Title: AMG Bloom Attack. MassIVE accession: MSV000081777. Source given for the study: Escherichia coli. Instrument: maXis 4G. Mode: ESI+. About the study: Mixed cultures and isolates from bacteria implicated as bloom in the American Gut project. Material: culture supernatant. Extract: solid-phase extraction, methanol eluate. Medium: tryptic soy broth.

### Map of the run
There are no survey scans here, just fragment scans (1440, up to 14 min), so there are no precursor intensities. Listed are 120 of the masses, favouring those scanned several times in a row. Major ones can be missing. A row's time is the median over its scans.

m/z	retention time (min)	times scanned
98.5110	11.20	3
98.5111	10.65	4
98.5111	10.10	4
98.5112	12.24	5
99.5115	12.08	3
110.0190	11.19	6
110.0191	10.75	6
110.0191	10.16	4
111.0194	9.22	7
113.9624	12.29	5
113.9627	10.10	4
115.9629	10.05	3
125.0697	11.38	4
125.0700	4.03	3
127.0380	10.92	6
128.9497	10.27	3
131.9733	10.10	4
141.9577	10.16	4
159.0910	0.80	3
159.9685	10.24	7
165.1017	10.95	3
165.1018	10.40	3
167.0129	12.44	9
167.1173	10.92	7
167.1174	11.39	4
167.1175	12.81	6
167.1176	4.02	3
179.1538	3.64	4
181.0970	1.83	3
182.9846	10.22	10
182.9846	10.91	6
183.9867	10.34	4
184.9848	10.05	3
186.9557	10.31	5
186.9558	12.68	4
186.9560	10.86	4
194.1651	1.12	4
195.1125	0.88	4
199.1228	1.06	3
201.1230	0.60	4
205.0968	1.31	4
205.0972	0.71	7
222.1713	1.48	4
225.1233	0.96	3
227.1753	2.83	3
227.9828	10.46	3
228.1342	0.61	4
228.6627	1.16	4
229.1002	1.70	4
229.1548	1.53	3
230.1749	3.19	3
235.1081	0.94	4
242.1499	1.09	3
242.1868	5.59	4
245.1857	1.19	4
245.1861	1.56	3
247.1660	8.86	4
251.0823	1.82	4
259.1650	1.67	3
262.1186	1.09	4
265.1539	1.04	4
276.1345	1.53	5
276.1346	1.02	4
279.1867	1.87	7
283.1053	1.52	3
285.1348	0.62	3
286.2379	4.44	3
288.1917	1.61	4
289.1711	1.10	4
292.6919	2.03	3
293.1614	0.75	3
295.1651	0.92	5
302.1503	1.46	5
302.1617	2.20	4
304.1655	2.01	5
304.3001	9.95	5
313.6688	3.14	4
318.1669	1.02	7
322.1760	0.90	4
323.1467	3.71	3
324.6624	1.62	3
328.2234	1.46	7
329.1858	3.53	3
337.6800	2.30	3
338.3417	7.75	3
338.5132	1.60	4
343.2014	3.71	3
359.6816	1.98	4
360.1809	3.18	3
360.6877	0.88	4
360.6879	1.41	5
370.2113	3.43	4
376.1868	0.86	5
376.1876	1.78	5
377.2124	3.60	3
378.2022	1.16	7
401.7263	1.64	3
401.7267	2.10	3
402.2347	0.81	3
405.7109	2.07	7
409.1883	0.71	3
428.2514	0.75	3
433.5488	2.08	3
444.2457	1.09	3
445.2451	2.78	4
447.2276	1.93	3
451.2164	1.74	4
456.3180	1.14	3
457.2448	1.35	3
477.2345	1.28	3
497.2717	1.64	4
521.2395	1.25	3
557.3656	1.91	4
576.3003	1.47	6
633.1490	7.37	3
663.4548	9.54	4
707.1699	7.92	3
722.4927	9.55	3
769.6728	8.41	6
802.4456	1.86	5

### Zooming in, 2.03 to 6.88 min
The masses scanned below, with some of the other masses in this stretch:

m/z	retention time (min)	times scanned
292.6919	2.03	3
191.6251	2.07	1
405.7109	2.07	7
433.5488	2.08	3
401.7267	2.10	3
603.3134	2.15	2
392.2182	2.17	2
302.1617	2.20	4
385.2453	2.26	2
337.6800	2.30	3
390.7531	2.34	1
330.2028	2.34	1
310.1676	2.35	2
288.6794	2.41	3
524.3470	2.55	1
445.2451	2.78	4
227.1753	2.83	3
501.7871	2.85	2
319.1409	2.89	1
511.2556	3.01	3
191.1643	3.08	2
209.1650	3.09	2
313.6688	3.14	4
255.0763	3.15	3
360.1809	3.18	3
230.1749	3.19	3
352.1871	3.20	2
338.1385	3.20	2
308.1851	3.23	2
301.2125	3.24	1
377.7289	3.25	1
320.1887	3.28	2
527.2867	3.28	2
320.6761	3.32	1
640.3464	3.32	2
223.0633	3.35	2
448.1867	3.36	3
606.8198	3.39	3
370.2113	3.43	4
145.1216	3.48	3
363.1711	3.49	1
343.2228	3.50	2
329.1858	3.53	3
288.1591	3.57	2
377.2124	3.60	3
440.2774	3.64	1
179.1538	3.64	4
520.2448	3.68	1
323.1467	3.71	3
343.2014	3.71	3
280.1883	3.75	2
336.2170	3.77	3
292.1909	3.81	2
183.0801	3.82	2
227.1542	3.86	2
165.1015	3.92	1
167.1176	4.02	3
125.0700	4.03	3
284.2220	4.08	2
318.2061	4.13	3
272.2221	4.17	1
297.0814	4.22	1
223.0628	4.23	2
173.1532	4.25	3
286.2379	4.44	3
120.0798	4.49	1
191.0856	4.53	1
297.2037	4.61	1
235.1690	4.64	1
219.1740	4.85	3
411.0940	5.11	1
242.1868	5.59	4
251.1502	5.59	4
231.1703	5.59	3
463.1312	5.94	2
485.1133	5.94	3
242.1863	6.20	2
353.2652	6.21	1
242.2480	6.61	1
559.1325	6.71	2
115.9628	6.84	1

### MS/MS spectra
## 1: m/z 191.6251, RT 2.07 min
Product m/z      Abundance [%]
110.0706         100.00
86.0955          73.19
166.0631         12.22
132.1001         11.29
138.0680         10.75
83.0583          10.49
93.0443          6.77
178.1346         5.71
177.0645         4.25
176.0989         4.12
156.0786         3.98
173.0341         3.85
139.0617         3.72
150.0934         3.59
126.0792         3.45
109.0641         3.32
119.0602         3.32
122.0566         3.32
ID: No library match. No confident formula.

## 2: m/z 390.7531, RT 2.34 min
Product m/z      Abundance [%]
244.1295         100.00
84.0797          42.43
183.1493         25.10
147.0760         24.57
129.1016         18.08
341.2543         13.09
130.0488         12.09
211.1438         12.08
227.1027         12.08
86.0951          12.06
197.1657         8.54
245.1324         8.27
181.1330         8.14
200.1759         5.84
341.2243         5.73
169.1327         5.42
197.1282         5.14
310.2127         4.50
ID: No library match. No confident formula. Fragments with one fitting formula: 130.0488 C5H8NO3+, 86.0951 C5H12N+, 84.0797 C5H10N+. Commonly read as 84.0797 (lysine or pipecolate immonium), though other structures fit.

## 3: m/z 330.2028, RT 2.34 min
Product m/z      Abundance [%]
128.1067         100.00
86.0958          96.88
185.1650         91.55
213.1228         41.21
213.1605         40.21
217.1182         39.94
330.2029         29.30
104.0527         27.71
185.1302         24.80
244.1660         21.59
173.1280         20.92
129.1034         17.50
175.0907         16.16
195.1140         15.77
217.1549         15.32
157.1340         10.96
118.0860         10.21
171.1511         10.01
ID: Best ion formula, uncertain: C15H28N3O5+. Confidence 0.62.
Peaks:
m/z 86.0958 C5H12N+
m/z 118.0860 C5H12NO2+
m/z 128.1067 C7H14NO+
m/z 173.1280 C8H17N2O2+
m/z 185.1302 C14H17+
m/z 213.1228 C10H17N2O3+
m/z 217.1182 C9H17N2O4+
m/z 217.1549 C13H19N3+•
m/z 330.2029 C15H28N3O5+ (precursor)

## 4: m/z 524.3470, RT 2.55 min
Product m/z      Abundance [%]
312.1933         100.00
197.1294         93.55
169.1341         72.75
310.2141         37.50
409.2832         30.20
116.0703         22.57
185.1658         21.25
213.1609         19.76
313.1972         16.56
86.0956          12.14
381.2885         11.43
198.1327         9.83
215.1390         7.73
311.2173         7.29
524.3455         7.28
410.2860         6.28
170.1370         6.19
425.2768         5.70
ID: C26H46N5O6+; most likely C26H45N5O6 as [M+H]+. No structure assigned.

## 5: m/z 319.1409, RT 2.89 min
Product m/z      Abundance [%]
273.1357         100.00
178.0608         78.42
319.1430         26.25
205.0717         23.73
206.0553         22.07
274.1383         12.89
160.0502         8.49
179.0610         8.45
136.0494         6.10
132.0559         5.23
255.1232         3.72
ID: C15H19N4O4+; most likely C15H18N4O4 as [M+H]+. No structure assigned. Confidence 0.97.
Peaks:
m/z 136.0494 C6H6N3O+
m/z 160.0502 C8H6N3O+
m/z 178.0608 C8H8N3O2+
m/z 205.0717 C9H9N4O2+
m/z 206.0553 C9H8N3O3+

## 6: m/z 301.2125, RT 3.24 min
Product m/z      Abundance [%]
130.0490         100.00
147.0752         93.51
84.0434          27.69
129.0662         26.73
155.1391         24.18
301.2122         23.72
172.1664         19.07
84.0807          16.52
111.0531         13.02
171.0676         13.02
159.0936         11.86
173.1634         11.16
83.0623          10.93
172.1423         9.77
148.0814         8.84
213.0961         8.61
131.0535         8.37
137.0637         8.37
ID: Likely Gln-C10:0, CCCCCCCCCC(=O)NC(CCC(N)=O)C(=O)O or a close isomer (C15H28N2O4, [M+H]+). Confidence 0.75.
Candidates for C15H28N2O4 [M+H]+, with the chance of each:
27% Gln-C10:0, CCCCCCCCCC(=O)NC(CCC(N)=O)C(=O)O
73% something else
Peaks:
m/z 84.0434 C4H6NO+
m/z 84.0807 C5H10N+
m/z 130.0490 C5H8NO3+
m/z 147.0752 C5H11N2O3+
m/z 173.1634 C9H21N2O+
m/z 301.2122 C15H29N2O4+ (precursor)

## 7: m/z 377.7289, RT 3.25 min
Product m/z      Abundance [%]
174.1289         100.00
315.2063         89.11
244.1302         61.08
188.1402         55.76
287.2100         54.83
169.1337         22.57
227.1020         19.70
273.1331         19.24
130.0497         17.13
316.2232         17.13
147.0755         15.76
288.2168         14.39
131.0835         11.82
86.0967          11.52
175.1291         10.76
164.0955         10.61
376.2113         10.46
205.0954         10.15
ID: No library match. No confident formula. Fragments with one fitting formula: 169.1337 C9H17N2O+, 130.0497 C5H8NO3+, 86.0967 C5H12N+.

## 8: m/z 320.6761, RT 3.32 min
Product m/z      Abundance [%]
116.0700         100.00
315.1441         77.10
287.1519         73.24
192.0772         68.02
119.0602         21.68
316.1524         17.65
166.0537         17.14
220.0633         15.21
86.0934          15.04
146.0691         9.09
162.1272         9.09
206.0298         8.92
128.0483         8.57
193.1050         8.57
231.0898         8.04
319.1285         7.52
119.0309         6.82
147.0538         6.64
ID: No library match. No confident formula. Fragments with one fitting formula: 116.0700 C5H10NO2+.

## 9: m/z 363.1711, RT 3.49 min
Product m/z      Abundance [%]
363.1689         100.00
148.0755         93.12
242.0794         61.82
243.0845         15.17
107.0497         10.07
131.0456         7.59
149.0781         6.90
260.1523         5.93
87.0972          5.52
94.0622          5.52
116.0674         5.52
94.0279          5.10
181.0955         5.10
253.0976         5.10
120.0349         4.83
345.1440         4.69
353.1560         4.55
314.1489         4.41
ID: C22H23N2O3+; most likely C22H22N2O3 as [M+H]+. No structure assigned. Confidence 0.76.
Peaks:
m/z 94.0279 C5H4NO+
m/z 148.0755 C9H10NO+
m/z 181.0955 C9H13N2O2+
m/z 242.0794 C14H12NO3+
m/z 363.1689 C22H23N2O3+ (precursor)

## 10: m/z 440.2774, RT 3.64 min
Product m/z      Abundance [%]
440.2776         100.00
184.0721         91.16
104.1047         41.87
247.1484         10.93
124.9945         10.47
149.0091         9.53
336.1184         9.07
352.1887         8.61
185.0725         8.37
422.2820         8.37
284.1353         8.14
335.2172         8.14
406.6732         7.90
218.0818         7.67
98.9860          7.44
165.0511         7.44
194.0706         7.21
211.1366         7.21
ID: Tentatively the lipid LPC 12:0 (C20H42NO7P, [M+H]+). Confidence 0.53.
Peaks:
m/z 184.0721 C5H15NO4P+
m/z 440.2776 C20H43NO7P+ (precursor)

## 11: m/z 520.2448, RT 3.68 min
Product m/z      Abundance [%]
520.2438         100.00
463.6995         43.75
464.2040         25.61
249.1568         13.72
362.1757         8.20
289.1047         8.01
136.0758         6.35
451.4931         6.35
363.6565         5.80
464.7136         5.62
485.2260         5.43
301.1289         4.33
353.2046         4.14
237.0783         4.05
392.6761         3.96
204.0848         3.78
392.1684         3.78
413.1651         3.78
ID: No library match. No confident formula. Fragments with one fitting formula: 136.0758 C8H10NO+.

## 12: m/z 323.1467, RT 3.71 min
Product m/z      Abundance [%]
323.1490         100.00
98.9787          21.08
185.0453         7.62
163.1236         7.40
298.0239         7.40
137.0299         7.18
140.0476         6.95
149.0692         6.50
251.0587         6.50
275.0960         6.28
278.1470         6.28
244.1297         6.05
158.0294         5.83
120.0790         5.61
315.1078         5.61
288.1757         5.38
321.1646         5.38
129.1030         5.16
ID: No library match. No confident formula.

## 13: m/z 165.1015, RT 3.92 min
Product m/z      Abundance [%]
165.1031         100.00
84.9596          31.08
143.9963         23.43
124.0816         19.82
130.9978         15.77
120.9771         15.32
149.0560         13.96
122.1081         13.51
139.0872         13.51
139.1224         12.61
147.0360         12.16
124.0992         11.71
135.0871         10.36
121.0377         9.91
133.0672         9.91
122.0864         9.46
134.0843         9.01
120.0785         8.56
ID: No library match. No confident formula. Mass differences fit CH3NO to 120.0785.

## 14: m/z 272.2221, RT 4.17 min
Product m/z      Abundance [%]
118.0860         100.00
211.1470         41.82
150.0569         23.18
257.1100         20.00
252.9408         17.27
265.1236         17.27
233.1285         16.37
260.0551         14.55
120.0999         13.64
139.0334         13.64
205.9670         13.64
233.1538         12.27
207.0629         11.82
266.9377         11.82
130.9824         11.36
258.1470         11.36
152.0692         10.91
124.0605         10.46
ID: C15H30NO3+; most likely C15H29NO3 as [M+H]+. No structure assigned. Some main peaks are unassigned, so the spectrum may be mixed.

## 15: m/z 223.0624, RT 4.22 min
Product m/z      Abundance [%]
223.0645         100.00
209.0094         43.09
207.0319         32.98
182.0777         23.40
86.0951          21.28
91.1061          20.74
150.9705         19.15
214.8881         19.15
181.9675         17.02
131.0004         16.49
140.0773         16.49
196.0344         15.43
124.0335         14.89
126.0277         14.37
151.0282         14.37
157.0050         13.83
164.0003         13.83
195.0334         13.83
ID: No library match. No confident formula.

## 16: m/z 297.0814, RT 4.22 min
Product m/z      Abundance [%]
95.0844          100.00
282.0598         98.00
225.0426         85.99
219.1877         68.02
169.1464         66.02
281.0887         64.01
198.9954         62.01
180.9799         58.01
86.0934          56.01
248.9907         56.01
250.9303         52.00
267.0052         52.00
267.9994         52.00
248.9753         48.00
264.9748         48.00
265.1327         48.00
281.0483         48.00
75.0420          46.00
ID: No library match. No confident formula. Fragments with one fitting formula: 95.0844 C7H11+.

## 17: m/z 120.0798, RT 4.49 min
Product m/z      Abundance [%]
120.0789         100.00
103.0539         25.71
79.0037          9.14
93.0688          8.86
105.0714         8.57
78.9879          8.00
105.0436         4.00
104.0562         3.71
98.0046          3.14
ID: Composition C8H10N+; not identified further. This scan alone may not settle the call.

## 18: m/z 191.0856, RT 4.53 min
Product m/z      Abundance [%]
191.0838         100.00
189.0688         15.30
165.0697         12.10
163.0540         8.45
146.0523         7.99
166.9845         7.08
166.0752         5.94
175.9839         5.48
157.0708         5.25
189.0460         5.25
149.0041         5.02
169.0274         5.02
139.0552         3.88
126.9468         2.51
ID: Best ion formula, uncertain: C15H11+.

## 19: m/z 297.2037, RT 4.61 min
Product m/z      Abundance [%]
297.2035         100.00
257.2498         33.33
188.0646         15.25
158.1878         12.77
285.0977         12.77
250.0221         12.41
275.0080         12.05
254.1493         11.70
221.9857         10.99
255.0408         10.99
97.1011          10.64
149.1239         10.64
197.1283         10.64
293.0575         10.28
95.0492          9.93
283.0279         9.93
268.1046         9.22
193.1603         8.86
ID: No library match. No confident formula. Fragments with one fitting formula: 97.1011 C7H13+, 95.0492 C6H7O+.

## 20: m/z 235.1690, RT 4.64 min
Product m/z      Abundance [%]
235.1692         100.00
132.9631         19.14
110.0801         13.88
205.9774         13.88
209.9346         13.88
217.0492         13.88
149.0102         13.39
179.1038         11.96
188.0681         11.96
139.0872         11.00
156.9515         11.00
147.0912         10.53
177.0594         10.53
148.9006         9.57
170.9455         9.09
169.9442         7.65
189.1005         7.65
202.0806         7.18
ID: Best ion formula, uncertain: C15H23O2+. This scan alone may not settle the call. Some main peaks are unassigned, so the spectrum may be mixed.

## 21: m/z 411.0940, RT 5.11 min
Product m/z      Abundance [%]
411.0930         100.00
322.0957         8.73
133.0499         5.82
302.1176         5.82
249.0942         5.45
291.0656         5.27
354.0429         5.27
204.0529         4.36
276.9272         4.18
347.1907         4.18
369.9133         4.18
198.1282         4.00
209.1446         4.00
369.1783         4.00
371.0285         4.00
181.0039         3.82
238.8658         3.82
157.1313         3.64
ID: Best ion formula, uncertain: C20H15F3N2NaO3+. Another ion of the same compound would help confirm this.

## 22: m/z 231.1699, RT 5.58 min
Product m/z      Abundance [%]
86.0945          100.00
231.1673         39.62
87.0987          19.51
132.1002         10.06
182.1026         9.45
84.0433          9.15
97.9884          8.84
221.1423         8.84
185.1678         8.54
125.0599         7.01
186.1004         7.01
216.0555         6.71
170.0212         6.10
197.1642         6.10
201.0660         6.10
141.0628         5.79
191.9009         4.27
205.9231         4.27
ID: Composition C11H23N2O3+; not identified further. This scan alone may not settle the call. Some main peaks are unassigned, so the spectrum may be mixed.

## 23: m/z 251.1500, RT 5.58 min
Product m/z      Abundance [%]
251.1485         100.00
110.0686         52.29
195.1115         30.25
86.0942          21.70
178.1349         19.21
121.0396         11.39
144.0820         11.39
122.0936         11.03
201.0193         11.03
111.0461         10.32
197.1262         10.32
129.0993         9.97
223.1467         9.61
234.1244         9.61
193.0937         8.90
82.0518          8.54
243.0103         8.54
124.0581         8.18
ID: C12H19N4O2+; most likely C12H18N4O2 as [M+H]+. No structure assigned.

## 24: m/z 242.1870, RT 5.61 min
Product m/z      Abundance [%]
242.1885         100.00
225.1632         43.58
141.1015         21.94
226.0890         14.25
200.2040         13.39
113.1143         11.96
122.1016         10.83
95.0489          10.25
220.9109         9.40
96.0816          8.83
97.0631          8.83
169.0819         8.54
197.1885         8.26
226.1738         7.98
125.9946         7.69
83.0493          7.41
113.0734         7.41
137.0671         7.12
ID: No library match. No confident formula. Fragments with one fitting formula: 83.0493 C5H7O+.

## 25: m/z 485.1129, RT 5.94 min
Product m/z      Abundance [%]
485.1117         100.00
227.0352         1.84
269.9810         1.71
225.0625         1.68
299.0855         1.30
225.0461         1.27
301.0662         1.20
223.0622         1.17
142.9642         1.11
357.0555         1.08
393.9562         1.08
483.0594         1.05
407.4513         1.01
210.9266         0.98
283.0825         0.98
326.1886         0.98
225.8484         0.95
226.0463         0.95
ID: Best ion formula, uncertain: C23H21F3N2NaO3S+. Another ion of the same compound would help confirm this. Confidence 0.77.
Peaks:
m/z 223.0622 C12H9FN2Na+
m/z 485.1117 C23H21F3N2NaO3S+ (precursor)

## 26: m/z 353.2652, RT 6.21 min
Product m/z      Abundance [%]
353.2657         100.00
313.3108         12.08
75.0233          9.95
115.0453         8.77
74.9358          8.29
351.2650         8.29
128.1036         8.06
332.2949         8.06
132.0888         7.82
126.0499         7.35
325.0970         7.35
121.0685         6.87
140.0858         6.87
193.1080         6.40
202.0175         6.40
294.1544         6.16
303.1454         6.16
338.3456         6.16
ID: Composition C19H38NaO4+; not identified further. Another ion of the same compound would help confirm this.

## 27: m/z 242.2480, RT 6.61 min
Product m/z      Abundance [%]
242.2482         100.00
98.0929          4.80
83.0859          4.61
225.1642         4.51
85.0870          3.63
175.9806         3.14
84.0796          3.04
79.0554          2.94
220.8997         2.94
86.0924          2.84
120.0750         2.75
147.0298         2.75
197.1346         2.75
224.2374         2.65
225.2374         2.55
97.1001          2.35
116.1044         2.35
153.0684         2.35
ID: C15H32NO+; most likely C15H31NO as [M+H]+. No structure assigned.

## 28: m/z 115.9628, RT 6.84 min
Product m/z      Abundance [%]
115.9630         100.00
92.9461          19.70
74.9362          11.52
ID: Likely inorganic or metal-containing ion. This scan alone may not settle the call. Confidence 0.69.

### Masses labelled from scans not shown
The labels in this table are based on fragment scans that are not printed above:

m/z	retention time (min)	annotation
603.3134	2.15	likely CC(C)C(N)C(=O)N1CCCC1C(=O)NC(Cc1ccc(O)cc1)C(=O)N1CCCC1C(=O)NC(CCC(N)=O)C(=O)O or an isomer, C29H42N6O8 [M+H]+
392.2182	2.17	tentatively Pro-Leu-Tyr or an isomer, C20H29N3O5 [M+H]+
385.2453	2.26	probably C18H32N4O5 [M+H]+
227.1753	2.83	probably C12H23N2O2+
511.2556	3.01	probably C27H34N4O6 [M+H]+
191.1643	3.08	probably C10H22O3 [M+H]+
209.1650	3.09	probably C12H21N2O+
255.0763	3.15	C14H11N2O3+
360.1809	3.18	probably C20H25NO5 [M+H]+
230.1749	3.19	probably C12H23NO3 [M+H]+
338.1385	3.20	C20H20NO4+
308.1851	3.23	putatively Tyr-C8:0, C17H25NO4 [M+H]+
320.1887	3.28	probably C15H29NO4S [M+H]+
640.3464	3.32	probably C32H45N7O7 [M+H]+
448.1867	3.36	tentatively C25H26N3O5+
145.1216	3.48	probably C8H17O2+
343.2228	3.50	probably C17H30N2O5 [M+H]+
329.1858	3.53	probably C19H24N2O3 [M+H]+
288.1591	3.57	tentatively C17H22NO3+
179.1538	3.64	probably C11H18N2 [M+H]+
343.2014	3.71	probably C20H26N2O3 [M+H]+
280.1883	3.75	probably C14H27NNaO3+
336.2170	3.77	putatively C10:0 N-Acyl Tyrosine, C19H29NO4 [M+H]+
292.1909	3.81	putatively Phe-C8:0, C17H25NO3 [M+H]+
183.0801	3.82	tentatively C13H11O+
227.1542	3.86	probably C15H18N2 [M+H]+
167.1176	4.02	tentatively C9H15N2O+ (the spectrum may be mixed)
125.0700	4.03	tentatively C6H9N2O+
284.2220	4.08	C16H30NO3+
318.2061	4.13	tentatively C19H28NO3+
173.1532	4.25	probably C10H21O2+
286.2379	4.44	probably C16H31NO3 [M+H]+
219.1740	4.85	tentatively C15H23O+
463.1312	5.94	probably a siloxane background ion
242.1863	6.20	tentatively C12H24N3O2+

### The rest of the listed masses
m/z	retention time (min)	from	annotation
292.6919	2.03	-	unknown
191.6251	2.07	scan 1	unknown
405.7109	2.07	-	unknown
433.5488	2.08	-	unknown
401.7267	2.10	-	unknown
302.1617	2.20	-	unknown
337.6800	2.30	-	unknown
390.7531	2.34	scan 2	unknown
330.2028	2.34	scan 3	tentatively C15H28N3O5+
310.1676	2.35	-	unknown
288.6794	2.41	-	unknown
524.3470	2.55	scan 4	probably C26H45N5O6 [M+H]+
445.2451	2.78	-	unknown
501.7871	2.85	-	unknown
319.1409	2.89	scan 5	probably C15H18N4O4 [M+H]+
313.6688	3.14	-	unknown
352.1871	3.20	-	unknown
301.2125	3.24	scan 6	likely Gln-C10:0 or an isomer, C15H28N2O4 [M+H]+
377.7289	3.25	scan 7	unknown
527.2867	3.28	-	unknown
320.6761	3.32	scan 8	unknown
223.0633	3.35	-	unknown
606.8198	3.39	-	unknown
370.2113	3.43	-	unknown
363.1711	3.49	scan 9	probably C22H22N2O3 [M+H]+
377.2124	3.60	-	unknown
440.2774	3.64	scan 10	tentatively LPC 12:0, C20H42NO7P [M+H]+, often an added standard
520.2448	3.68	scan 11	unknown
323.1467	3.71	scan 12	unknown
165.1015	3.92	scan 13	unknown
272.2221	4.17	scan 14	probably C15H29NO3 [M+H]+ (the spectrum may be mixed)
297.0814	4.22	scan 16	unknown
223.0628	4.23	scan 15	unknown
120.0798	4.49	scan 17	probably C8H10N+
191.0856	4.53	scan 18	tentatively C15H11+
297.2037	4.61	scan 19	unknown
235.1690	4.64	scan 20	tentatively C15H23O2+ (the spectrum may be mixed)
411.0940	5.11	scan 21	tentatively C20H15F3N2NaO3+
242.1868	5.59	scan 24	unknown
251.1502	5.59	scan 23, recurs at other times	probably C12H18N4O2 [M+H]+ (perhaps background, or a peak's tail)
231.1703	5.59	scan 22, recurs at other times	probably C11H23N2O3+ (the spectrum may be mixed) (perhaps background, or a peak's tail)
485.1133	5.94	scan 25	tentatively C23H21F3N2NaO3S+
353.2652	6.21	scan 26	probably C19H38NaO4+
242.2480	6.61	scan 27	probably C15H31NO [M+H]+
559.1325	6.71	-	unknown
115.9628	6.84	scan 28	probably an inorganic or metal-containing ion